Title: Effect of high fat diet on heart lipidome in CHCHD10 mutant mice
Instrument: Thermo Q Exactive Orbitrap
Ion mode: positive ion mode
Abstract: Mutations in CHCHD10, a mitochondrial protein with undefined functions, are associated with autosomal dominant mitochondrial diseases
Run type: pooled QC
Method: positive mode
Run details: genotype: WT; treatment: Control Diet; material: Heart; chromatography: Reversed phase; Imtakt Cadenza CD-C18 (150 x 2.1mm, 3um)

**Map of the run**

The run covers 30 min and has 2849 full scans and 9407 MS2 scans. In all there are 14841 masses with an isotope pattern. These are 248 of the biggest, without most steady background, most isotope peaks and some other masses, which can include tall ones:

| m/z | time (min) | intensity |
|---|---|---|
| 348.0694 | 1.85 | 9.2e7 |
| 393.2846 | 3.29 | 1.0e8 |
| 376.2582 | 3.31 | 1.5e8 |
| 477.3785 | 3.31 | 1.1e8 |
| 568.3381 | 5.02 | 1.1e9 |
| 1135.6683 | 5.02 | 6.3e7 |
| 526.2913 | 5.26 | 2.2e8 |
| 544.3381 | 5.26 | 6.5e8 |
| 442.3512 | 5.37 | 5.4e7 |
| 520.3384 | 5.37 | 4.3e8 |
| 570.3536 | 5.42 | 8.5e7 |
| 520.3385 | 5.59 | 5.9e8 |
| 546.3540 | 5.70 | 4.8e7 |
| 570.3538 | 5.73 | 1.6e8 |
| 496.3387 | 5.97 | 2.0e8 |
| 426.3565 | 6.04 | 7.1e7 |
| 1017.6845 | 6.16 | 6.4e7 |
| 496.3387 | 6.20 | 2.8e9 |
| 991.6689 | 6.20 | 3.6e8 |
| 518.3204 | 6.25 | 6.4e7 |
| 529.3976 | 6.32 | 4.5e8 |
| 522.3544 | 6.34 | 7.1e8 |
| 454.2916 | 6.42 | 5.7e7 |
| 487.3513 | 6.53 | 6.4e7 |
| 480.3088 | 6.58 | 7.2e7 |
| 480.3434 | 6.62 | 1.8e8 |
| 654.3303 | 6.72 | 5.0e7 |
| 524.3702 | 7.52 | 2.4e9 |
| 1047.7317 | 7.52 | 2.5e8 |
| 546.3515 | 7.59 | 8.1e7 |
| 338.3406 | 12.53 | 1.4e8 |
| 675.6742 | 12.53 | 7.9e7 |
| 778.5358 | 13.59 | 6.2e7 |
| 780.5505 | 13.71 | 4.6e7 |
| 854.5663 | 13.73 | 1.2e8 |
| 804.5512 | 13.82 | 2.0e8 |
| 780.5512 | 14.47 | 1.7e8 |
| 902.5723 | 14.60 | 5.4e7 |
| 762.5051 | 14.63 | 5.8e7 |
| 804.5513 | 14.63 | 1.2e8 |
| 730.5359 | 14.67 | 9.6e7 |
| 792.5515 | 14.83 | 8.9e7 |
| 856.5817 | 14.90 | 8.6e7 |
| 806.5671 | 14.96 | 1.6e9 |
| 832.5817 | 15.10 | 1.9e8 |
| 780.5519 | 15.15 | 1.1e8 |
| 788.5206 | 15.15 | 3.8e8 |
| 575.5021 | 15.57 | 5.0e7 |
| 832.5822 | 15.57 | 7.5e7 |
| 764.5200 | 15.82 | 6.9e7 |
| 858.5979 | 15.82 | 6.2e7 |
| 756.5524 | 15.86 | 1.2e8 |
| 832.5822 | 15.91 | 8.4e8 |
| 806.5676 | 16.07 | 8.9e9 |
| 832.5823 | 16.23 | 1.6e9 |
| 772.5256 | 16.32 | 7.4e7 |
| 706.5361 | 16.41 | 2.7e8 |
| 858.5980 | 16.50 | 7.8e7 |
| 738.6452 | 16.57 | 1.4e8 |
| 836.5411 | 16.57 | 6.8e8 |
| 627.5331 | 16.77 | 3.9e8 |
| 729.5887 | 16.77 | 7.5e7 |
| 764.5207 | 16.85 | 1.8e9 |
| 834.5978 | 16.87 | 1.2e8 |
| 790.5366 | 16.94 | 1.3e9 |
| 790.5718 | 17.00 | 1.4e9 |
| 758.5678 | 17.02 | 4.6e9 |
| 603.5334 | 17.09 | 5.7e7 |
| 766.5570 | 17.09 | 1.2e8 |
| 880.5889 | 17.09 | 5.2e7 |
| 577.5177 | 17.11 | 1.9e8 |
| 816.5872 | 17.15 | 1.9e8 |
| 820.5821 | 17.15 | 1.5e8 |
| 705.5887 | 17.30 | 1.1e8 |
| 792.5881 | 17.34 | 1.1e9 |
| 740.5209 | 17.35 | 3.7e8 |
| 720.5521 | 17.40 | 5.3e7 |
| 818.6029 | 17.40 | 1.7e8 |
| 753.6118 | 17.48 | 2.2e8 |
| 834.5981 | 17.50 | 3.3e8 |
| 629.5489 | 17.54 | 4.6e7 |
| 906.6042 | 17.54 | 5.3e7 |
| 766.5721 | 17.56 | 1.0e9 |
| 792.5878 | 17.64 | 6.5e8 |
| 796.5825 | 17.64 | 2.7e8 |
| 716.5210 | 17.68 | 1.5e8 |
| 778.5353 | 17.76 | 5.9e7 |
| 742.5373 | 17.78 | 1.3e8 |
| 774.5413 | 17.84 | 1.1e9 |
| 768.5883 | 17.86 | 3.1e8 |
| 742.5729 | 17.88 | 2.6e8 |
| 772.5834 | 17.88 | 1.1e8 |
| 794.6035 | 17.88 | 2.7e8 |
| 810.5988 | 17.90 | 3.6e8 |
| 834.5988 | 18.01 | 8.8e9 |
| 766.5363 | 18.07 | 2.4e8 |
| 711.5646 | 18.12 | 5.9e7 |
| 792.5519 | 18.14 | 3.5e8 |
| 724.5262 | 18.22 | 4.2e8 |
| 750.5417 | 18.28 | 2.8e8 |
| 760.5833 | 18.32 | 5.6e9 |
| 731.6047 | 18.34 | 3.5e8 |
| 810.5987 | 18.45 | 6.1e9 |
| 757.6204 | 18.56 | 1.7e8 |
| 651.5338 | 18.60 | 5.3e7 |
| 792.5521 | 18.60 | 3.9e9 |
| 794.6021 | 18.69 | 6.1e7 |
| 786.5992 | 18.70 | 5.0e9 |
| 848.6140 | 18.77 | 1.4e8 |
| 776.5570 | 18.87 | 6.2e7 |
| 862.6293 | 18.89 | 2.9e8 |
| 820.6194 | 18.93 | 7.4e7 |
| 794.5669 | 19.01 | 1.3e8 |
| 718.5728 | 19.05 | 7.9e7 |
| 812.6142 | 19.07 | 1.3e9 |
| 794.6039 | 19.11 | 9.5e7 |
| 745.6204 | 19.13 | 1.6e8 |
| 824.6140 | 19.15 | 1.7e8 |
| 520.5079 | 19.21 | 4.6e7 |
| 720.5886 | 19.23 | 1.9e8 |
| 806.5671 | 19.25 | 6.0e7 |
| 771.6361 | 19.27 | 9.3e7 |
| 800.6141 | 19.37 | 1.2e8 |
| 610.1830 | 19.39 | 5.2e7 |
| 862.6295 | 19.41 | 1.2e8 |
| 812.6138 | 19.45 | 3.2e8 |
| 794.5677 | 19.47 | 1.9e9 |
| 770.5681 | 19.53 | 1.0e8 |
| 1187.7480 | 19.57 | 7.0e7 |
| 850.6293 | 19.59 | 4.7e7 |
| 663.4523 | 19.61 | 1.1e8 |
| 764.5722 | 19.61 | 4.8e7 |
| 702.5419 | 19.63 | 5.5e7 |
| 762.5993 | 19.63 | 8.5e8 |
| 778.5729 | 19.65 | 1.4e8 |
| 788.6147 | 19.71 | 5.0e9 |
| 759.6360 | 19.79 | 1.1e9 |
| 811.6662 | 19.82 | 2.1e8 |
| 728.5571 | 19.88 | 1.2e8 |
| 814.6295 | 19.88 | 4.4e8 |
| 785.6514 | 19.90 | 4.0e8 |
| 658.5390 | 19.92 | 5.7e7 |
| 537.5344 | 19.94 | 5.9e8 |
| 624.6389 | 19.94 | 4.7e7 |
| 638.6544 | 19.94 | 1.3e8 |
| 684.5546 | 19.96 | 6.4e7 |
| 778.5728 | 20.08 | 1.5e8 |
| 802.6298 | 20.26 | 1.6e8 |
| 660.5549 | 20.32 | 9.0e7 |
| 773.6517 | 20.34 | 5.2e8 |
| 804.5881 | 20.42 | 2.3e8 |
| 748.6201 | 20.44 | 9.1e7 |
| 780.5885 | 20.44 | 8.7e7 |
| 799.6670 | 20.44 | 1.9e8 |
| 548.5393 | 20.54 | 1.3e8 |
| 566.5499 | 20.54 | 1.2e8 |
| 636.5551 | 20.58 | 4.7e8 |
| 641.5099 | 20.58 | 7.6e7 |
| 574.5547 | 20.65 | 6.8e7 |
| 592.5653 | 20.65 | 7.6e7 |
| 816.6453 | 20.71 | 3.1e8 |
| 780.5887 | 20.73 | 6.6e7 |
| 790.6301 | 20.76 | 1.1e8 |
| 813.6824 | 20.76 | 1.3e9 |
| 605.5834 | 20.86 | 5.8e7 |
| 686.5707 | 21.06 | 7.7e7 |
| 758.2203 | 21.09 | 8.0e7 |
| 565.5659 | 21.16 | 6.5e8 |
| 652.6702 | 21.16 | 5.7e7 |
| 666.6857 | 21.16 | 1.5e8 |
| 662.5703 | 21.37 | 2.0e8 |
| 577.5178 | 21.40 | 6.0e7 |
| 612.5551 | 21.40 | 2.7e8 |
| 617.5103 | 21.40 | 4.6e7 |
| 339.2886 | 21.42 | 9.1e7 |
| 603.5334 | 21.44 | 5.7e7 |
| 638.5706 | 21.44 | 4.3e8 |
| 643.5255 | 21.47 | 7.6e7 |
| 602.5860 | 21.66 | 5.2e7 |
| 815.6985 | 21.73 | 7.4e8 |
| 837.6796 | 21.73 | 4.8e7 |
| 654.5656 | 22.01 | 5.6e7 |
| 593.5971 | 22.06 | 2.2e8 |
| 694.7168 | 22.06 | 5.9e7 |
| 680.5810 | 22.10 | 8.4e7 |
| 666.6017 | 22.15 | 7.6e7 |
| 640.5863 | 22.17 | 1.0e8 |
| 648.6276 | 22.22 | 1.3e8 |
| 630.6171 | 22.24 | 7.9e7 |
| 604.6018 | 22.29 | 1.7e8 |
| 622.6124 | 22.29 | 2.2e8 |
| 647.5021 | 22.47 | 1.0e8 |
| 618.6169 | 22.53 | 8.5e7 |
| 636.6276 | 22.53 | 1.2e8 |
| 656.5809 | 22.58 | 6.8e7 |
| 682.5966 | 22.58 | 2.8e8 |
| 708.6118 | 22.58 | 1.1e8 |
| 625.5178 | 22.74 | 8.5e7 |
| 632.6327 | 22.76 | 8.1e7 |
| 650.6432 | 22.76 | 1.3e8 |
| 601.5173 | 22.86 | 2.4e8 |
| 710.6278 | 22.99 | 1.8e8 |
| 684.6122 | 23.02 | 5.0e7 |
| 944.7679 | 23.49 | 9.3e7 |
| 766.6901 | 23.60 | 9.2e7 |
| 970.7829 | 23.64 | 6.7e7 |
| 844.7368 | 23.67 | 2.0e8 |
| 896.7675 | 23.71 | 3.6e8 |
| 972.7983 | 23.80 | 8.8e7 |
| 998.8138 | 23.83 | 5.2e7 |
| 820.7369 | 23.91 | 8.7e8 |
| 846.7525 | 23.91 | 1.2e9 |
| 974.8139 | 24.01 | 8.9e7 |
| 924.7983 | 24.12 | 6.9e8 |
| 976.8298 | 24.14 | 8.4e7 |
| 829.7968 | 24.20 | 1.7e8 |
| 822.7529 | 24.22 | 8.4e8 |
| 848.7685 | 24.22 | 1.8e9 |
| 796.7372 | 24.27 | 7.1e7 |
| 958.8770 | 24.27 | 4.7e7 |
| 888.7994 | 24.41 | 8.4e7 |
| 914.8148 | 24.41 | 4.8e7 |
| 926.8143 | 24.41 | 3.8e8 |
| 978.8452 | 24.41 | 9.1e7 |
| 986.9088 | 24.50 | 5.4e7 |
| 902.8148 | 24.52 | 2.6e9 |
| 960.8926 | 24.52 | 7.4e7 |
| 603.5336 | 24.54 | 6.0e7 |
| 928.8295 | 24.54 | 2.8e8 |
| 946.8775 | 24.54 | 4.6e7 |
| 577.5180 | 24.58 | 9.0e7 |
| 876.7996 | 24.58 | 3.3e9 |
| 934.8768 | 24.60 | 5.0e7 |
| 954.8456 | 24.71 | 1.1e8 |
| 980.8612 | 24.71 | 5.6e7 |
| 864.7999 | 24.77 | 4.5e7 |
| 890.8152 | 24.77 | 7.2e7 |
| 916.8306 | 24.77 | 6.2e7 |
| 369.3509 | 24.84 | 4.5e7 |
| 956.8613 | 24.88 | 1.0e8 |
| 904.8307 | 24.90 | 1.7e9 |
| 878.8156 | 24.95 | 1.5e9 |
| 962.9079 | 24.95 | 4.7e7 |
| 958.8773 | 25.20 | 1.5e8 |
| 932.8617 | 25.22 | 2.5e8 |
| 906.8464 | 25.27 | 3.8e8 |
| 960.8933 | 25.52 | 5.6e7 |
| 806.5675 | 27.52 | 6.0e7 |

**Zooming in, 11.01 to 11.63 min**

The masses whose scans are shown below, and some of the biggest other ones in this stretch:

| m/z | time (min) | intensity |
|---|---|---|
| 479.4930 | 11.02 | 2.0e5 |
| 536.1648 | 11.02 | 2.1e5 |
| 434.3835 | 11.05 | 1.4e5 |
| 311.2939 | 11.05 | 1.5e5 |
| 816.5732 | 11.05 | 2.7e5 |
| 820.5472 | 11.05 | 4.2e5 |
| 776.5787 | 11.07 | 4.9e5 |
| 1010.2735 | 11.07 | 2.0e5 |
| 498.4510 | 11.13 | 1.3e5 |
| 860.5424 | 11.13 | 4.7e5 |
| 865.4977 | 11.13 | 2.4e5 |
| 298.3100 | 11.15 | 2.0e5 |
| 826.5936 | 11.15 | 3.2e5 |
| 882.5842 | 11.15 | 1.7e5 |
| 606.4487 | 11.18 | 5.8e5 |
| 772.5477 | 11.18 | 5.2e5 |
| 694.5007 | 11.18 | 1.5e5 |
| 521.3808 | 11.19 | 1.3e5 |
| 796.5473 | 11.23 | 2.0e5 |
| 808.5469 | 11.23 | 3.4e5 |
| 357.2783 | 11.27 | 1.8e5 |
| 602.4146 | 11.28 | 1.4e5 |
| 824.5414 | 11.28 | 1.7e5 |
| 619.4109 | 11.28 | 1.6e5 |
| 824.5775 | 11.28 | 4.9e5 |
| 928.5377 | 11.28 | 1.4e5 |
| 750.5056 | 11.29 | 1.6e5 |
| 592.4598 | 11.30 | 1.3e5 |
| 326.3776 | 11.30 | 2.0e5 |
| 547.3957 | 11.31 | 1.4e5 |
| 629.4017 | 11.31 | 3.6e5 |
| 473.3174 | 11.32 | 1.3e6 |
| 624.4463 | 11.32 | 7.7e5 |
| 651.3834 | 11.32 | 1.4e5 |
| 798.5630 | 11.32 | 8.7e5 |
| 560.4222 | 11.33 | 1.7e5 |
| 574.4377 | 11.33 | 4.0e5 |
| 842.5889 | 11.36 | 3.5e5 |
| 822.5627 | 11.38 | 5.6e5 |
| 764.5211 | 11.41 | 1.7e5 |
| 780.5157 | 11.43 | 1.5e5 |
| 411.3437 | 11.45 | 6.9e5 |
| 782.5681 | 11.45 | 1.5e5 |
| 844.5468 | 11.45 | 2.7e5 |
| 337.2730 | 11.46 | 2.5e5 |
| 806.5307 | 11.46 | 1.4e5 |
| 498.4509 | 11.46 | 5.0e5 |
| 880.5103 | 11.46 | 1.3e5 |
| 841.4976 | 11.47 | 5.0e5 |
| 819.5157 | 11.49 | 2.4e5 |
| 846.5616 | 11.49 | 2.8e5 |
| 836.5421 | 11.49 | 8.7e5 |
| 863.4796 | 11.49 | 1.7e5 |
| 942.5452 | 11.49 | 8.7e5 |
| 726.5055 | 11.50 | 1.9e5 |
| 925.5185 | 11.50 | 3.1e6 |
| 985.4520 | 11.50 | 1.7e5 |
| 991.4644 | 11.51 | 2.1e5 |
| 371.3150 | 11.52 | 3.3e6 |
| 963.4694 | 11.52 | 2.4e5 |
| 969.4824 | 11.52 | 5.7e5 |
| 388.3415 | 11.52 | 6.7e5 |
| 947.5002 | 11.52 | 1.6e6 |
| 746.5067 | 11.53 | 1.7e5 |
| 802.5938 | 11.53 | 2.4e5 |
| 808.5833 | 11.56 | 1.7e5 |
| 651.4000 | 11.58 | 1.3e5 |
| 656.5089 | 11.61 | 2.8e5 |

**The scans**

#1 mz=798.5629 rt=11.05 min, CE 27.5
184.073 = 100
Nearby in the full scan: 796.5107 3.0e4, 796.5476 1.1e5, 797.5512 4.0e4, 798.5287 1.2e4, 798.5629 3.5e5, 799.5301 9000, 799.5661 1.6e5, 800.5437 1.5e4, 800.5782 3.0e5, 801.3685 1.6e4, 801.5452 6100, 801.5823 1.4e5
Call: Probably PC 36:4;O, C44H80NO9P, as [M+H]+.

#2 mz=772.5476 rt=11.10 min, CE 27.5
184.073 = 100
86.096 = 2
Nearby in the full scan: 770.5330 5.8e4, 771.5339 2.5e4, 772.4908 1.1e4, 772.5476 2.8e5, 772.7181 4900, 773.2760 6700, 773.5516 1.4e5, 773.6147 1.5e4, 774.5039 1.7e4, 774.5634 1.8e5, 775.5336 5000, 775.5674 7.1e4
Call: Probably PC 34:3;O, C42H78NO9P, as [M+H]+.

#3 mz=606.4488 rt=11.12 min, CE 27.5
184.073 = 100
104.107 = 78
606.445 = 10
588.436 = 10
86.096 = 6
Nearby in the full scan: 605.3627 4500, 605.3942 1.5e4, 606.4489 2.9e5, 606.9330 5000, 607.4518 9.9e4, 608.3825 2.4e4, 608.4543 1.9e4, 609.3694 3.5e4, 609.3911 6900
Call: LPC 24:1, C32H64NO7P, [M+H]+; lysophosphatidylcholine by its class-specific fragments.
Peak formulas, by exact mass:
- 606.445: C32H65NO7P+ (precursor)
- 588.436: C32H63NO6P+ loss of H2O
- 104.107: C5H14NO+
- 86.096: C5H12N+

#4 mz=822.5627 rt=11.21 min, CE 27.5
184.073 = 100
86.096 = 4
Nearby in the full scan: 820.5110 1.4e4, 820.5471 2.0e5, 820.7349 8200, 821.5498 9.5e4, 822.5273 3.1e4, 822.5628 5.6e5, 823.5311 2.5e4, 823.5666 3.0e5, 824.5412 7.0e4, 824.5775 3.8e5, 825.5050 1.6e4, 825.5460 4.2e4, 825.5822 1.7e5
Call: Probably PC 38:6;O, C46H80NO9P, as [M+H]+.
Peak formulas, by exact mass:
- 86.096: C5H12N+

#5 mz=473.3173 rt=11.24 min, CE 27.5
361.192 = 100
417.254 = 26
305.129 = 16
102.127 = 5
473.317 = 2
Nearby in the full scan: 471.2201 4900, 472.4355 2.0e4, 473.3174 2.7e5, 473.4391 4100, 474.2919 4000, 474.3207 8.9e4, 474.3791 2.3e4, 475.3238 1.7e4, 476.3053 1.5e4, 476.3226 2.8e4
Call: Best ion formula, uncertain: C29H46O3P+. Likely class: Benzene and substituted derivatives.
Peak formulas, by exact mass:
- 473.317: C29H46O3P+ (precursor)
- 417.254: C25H38O3P+ loss of C4H8
- 361.192: C21H30O3P+
- 305.129: C17H22O3P+

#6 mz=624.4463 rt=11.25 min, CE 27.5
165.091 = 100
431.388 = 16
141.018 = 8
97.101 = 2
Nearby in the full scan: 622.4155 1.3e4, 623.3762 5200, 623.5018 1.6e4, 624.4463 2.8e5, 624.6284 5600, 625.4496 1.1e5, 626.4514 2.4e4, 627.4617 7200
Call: Ion C35H62NO8+, likely [M+NH4]+ of C35H58O8; structure open. Likely class: Prenol lipids.
Candidates for C35H58O8 [M+NH4]+, with the chance of each:
- Cc1c(C)c2c(c(C)c1OC1OC(C(=O)O)C(O)C(O)C1O)CCC(C)(CCCC(C)CCCC(C)CCCC(C)C)O2 (in silico) (21%)
- none of these (79%)
Peak formulas, by exact mass:
- 431.388: C29H51O2+
- 165.091: C10H13O2+
- 141.018: C6H5O4+

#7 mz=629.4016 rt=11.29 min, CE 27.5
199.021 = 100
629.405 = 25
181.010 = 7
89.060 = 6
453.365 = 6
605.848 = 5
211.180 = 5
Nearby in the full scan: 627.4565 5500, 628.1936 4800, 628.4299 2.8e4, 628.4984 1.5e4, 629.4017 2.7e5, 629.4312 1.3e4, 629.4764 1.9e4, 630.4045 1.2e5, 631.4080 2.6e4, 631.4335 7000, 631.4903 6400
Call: Elutes with scan 6, and the two masses fit one molecule, C35H58O8, as [M+NH4]+ there and [M+Na]+ here. That would make the ion C35H58NaO8+.
Candidates for C35H58O8 [M+Na]+, with the chance of each:
- Cc1c(C)c2c(c(C)c1OC1OC(C(=O)O)C(O)C(O)C1O)CCC(C)(CCCC(C)CCCC(C)CCCC(C)C)O2 (in silico) (14%)
- none of these (86%)
Peak formulas, by exact mass:
- 629.405: C35H58NaO8+ (precursor)
- 199.021: C6H8NaO6+
- 181.010: C6H6NaO5+

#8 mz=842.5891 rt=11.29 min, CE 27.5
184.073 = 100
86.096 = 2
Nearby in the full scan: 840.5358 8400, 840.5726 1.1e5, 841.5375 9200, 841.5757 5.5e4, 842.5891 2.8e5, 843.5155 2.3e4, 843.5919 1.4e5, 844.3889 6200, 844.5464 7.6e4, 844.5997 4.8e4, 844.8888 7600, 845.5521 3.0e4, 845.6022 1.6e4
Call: Ion C46H85NO10P+, likely [M+H]+ of C46H84NO10P; structure open.

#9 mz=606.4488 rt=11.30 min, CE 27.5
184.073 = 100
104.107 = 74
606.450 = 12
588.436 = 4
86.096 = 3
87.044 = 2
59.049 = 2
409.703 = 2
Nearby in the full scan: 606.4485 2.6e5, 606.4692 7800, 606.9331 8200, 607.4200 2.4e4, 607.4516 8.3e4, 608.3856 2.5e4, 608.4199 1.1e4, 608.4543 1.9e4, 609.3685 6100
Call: Lipid: LPC 24:1 (C32H64NO7P, [M+H]+). Double-bond position and branching are not determined.
Peak formulas, by exact mass:
- 606.450: C32H65NO7P+ (precursor)
- 104.107: C5H14NO+

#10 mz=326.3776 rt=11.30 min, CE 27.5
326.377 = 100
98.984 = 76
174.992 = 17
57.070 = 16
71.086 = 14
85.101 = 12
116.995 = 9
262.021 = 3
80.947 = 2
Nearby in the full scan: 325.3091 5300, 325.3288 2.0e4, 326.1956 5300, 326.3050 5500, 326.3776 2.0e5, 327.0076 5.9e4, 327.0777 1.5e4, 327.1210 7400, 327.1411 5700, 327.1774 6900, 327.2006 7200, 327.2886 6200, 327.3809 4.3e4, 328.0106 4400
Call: Best ion formula, uncertain: C22H48N+. This spectrum alone may not be enough to confirm it.

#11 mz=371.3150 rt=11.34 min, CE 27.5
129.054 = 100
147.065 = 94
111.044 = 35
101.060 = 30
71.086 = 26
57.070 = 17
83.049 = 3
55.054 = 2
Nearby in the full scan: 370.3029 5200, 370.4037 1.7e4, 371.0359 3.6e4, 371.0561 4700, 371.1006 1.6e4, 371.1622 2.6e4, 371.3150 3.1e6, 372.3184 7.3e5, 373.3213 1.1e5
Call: Level 2: Di(2-ethylhexyl) adipate | C22H42O4 | [M+H]+ | C(CC)CC(CC)COC(=O)CCCCC(=O)OCC(CC)CCCC.
Peak formulas, by exact mass:
- 147.065: C6H11O4+
- 129.054: C6H9O3+
- 111.044: C6H7O2+
- 101.060: C5H9O2+
- 71.086: C5H11+
- 57.070: C4H9+ from *CCCC
- 55.054: C4H7+

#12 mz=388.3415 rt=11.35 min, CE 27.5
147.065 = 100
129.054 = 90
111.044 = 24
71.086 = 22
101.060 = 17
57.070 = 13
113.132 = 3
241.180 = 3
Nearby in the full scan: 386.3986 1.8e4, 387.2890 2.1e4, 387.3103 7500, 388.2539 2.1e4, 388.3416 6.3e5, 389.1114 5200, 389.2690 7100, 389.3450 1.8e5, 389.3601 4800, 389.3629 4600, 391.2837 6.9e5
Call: Ion formula C22H46NO4+; adduct and structure open. Likely class: Fatty Acyls.
Peak formulas, by exact mass:
- 147.065: C6H11O4+
- 129.054: C6H9O3+
- 111.044: C6H7O2+
- 101.060: C5H9O2+
- 71.086: C5H11+
- 57.070: C4H9+

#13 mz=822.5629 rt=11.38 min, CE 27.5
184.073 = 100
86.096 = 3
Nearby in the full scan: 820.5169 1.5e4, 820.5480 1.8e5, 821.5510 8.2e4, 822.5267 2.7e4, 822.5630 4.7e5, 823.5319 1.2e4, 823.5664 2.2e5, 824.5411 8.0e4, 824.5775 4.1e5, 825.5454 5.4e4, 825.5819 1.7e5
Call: Probably PC 38:6;O, C46H80NO9P, as [M+H]+.

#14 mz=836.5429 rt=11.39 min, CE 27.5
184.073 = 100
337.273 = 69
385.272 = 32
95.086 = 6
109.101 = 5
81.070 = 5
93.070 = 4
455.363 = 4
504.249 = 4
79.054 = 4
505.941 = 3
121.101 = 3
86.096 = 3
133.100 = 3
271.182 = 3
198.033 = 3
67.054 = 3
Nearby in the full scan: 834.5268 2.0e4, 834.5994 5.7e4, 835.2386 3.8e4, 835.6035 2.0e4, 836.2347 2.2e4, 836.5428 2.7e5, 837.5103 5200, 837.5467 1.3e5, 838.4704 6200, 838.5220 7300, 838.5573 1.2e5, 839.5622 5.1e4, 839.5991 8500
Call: Ion C46H79NO10P+, likely [M+H]+ of C46H78NO10P; structure open.
Peak formulas, by exact mass:
- 337.273: C21H37O3+
- 109.101: C8H13+
- 95.086: C7H11+
- 93.070: C7H9+
- 81.070: C6H9+

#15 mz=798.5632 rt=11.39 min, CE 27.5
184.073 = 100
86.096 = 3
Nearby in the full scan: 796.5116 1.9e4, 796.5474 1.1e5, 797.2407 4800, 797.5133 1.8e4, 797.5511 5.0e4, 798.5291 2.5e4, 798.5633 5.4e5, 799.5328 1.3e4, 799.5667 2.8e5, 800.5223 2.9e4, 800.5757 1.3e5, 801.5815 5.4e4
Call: Lipid PC 36:4;O (C44H80NO9P, [M+H]+); chains and positions are not fixed.

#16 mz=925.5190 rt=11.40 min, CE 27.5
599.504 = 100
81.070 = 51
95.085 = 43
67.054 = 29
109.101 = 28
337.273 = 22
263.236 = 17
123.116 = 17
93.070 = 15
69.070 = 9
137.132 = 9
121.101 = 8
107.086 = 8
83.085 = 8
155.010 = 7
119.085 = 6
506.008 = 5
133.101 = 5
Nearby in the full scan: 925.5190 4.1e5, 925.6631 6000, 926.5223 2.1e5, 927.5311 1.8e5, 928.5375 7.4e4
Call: Small ions: 137.132 C10H17+, 133.101 C10H13+, 123.116 C9H15+, 121.101 C9H13+, 119.085 C9H11+, 109.101 C8H13+, 107.086 C8H11+, 95.085 C7H11+, 93.070 C7H9+, 83.085 C6H11+, 81.070 C6H9+, 69.070 C5H9+, 67.054 C5H7+.

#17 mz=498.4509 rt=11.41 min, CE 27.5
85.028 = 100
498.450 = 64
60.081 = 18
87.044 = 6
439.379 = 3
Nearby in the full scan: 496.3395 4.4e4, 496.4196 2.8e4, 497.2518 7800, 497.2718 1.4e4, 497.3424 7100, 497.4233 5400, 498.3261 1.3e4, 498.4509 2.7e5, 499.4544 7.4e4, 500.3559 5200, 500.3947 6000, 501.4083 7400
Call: CAR 23:0, C30H59NO4, [M+H]+; acylcarnitine by its class-specific fragments.
Peak formulas, by exact mass:
- 498.450: C30H60NO4+ (precursor)
- 87.044: C4H7O2+
- 85.028: C4H5O2+
- 60.081: C3H10N+

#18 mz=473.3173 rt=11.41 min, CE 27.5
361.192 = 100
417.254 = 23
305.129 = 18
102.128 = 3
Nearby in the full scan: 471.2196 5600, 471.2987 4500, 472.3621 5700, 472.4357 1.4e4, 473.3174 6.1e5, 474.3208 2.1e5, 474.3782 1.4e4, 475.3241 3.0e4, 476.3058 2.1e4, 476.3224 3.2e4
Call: Best ion formula, uncertain: C29H46O3P+. Likely class: Benzene and substituted derivatives.
Peak formulas, by exact mass:
- 417.254: C25H38O3P+ loss of C4H8
- 361.192: C21H30O3P+
- 305.129: C17H22O3P+

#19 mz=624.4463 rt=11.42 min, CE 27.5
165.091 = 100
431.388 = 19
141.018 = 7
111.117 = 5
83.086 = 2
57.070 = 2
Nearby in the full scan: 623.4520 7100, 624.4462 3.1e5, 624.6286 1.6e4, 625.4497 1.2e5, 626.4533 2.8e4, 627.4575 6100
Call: Ion C35H62NO8+, likely [M+NH4]+ of C35H58O8; structure open. Likely class: Prenol lipids.
Candidates for C35H58O8 [M+NH4]+, with the chance of each:
- Cc1c(C)c2c(c(C)c1OC1OC(C(=O)O)C(O)C(O)C1O)CCC(C)(CCCC(C)CCCC(C)CCCC(C)C)O2 (in silico) (21%)
- none of these (79%)
Peak formulas, by exact mass:
- 431.388: C29H51O2+
- 165.091: C10H13O2+
- 141.018: C6H5O4+
- 111.117: C8H15+

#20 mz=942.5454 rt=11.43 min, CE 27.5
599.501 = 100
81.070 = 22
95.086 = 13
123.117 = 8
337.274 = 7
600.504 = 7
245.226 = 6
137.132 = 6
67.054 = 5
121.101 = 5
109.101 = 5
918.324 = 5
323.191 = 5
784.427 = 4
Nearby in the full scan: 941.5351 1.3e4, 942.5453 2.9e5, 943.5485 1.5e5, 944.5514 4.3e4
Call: Small ions: 137.132 C10H17+, 123.117 C9H15+, 95.086 C7H11+, 81.070 C6H9+.

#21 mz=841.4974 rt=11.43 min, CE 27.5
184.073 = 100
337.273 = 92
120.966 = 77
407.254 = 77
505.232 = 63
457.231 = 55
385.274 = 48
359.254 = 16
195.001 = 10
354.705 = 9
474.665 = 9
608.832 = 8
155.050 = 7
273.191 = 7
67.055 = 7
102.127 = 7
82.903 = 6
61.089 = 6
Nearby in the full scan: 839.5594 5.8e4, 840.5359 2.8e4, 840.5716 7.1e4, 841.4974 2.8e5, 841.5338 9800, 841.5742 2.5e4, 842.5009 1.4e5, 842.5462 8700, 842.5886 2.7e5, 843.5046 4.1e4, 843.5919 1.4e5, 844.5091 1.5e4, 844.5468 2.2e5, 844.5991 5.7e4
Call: Small ions: 102.127 C6H16N+, 67.055 C5H7+.

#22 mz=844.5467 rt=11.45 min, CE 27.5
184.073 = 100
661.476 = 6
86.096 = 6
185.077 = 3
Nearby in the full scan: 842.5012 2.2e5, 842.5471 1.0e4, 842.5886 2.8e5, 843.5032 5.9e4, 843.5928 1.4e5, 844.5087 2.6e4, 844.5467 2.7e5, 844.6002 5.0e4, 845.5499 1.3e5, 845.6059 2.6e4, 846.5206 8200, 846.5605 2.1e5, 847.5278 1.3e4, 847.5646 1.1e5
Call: Best ion formula, uncertain: C46H80NNaO9P+.
Peak formulas, by exact mass:
- 86.096: C5H12N+

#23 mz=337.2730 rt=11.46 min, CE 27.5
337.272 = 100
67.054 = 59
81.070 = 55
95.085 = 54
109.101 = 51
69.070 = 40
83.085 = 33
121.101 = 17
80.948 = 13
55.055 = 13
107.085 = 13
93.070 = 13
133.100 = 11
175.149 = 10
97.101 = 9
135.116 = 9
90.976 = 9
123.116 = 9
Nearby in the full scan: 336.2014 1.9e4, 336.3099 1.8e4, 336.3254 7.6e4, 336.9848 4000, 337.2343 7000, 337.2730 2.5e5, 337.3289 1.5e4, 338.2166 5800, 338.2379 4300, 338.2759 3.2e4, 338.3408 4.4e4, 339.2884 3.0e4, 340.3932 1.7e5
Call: Ion formula C21H37O3+; adduct and structure open.
Peak formulas, by exact mass:
- 337.272: C21H37O3+ (precursor)
- 175.149: C13H19+
- 135.116: C10H15+
- 133.100: C10H13+
- 123.116: C9H15+
- 121.101: C9H13+
- 109.101: C8H13+
- 107.085: C8H11+
- 97.101: C7H13+
- 95.085: C7H11+
- 93.070: C7H9+
- 83.085: C6H11+
- 81.070: C6H9+
- 69.070: C5H9+
- 67.054: C5H7+
- 55.055: C4H7+

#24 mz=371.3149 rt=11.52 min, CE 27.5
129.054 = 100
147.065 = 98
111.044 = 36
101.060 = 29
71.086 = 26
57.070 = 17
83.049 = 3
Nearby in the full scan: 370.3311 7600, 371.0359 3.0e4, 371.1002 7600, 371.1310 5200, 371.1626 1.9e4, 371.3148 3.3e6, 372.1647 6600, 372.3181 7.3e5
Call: [M+H]+ of Di(2-ethylhexyl) adipate (C22H42O4); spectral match. CCCCC(CC)COC(=O)CCCCC(=O)OCC(CC)CCCC. Compound class: Lipids and lipid-like molecules / Fatty Acyls.
Peak formulas, by exact mass:
- 147.065: C6H11O4+
- 129.054: C6H9O3+
- 111.044: C6H7O2+
- 101.060: C5H9O2+
- 71.086: C5H11+
- 57.070: C4H9+ from *CCCC

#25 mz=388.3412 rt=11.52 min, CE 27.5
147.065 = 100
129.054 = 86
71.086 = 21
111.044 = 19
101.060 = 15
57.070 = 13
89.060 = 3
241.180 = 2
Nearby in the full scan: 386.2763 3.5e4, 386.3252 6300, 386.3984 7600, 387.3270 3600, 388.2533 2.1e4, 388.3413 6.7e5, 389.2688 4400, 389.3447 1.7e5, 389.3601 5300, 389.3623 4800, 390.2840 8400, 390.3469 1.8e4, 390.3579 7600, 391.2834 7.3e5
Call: Ion formula C22H46NO4+; adduct and structure open.
Peak formulas, by exact mass:
- 147.065: C6H11O4+
- 129.054: C6H9O3+
- 111.044: C6H7O2+
- 101.060: C5H9O2+
- 71.086: C5H11+
- 57.070: C4H9+

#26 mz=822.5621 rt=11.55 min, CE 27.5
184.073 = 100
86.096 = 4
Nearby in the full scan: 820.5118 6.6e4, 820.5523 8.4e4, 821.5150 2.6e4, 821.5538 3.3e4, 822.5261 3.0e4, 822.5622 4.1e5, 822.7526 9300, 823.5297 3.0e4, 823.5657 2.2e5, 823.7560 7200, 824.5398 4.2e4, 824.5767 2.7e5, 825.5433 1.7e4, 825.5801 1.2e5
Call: Probably PC 38:6;O, C46H80NO9P, as [M+H]+.
Peak formulas, by exact mass:
- 86.096: C5H12N+

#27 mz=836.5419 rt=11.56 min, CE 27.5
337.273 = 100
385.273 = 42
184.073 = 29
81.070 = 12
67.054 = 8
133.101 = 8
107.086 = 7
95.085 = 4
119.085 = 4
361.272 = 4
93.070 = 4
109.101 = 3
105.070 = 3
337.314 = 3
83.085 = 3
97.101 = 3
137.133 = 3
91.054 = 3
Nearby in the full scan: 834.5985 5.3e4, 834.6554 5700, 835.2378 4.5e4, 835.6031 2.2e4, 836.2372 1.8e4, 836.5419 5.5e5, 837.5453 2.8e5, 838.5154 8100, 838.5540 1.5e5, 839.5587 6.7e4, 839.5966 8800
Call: Ion formula C46H79NO10P+; adduct and structure open. Likely class: Glycerophospholipids.
Peak formulas, by exact mass:
- 385.273: C25H37O3+
- 337.273: C21H37O3+
- 133.101: C10H13+
- 119.085: C9H11+
- 107.086: C8H11+
- 95.085: C7H11+
- 81.070: C6H9+
- 67.054: C5H7+

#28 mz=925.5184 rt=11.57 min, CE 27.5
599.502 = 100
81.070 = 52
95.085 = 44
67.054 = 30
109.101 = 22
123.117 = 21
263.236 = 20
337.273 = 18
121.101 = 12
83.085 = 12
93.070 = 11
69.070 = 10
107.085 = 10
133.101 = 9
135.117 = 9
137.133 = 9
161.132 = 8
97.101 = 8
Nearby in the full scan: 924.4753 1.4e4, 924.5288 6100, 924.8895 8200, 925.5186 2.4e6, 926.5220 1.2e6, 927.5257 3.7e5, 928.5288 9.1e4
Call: Small ions: 161.132 C12H17+, 137.133 C10H17+, 135.117 C10H15+, 133.101 C10H13+, 123.117 C9H15+, 121.101 C9H13+, 109.101 C8H13+, 107.085 C8H11+, 97.101 C7H13+, 95.085 C7H11+, 93.070 C7H9+, 83.085 C6H11+, 81.070 C6H9+, 69.070 C5H9+, 67.054 C5H7+.

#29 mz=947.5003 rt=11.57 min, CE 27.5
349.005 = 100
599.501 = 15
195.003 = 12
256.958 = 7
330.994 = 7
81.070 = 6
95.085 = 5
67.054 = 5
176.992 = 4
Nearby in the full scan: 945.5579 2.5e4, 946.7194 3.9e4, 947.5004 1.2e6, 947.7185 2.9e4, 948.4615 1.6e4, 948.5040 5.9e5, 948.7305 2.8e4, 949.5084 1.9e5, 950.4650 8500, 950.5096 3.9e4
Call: Small ions: 95.085 C7H11+, 81.070 C6H9+.

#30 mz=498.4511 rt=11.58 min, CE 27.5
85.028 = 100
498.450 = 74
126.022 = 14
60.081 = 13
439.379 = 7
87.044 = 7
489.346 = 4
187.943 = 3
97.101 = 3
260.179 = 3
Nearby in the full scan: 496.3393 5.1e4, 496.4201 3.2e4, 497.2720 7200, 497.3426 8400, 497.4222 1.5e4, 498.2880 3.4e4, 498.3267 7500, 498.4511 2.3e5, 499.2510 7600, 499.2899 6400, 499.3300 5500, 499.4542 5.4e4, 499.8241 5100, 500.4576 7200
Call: Fragments are those of a acylcarnitine. Mass fits CAR 23:0, C30H59NO4, as [M+H]+.
Peak formulas, by exact mass:
- 498.450: C30H60NO4+ (precursor)
- 439.379: C27H51O4+ loss of C3H9N
- 87.044: C4H7O2+
- 85.028: C4H5O2+
- 60.081: C3H10N+

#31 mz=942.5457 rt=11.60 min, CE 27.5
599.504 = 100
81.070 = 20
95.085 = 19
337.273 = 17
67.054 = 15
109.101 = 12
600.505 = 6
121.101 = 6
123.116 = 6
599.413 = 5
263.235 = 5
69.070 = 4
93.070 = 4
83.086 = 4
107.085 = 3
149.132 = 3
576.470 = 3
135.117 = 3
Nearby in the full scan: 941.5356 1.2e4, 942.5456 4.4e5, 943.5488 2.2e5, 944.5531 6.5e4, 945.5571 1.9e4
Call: Small ions: 123.116 C9H15+, 121.101 C9H13+, 109.101 C8H13+, 95.085 C7H11+, 81.070 C6H9+, 67.054 C5H7+.

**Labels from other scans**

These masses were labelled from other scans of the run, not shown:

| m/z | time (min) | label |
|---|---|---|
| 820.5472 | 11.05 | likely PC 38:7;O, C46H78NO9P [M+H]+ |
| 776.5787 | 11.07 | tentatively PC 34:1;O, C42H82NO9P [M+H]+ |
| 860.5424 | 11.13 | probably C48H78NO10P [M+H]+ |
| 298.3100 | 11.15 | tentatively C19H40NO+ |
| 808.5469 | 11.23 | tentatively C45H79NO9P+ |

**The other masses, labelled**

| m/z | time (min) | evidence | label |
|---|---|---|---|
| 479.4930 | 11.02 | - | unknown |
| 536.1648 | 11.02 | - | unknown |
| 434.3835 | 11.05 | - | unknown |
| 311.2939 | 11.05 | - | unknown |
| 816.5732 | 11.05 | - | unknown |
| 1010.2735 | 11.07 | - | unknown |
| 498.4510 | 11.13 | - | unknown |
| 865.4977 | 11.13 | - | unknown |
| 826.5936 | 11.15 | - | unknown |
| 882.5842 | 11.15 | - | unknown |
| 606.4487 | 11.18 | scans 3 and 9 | LPC 24:1, C32H64NO7P [M+H]+ |
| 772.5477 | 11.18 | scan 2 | likely PC 34:3;O, C42H78NO9P [M+H]+ |
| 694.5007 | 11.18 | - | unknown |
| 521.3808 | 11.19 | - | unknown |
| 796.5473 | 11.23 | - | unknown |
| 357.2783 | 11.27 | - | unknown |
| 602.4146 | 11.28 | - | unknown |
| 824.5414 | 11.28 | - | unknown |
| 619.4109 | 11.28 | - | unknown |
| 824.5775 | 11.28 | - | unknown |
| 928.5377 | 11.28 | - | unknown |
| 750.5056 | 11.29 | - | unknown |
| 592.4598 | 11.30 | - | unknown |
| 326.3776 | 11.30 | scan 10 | tentatively C22H48N+ |
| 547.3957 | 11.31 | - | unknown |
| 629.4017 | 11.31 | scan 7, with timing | probably [M+Na]+ of the molecule that gives 624.4463 (C35H58O8) |
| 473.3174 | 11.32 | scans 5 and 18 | tentatively C29H46O3P+ |
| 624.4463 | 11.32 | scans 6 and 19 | probably C35H58O8 [M+NH4]+ |
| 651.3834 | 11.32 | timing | probably [M+2Na-H]+ of the molecule that gives 624.4463 (C35H58O8) |
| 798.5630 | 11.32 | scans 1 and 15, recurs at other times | likely PC 36:4;O, C44H80NO9P [M+H]+ (perhaps background, or a peak's tail) |
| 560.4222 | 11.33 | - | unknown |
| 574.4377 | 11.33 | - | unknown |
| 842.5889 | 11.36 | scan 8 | probably C46H84NO10P [M+H]+ |
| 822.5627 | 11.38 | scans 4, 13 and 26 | likely PC 38:6;O, C46H80NO9P [M+H]+ |
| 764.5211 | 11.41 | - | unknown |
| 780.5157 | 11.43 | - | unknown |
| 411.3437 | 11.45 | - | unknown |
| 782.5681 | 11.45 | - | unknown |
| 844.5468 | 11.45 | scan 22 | tentatively C46H80NNaO9P+ |
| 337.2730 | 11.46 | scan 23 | C21H37O3+ |
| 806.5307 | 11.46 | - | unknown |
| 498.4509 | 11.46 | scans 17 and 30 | CAR 23:0, C30H59NO4 [M+H]+ |
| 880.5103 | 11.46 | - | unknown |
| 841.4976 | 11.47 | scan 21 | unknown |
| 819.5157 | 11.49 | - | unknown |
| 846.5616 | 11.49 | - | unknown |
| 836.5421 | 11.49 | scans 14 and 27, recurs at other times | probably C46H78NO10P [M+H]+ (perhaps background, or a peak's tail) |
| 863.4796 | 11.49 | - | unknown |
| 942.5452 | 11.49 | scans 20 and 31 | unknown |
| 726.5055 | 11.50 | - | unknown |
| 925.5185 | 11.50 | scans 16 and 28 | unknown |
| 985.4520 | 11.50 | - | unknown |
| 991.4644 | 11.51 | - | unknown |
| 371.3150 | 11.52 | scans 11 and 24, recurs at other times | putatively Di(2-ethylhexyl) adipate, C22H42O4 [M+H]+, usually a lab contaminant (perhaps background, or a peak's tail) |
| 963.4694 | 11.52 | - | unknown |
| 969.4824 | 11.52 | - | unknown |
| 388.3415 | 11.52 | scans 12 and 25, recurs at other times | C22H46NO4+ (perhaps background, or a peak's tail) |
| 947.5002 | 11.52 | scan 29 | unknown |
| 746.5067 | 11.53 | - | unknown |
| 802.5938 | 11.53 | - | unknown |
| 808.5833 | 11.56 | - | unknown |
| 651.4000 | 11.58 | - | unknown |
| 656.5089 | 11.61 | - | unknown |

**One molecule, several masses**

- At 11.32 min, 3 masses probably come from one molecule, C35H58O8: 624.4463 [M+NH4]+, 629.4017 [M+Na]+ and 651.3834 [M+2Na-H]+.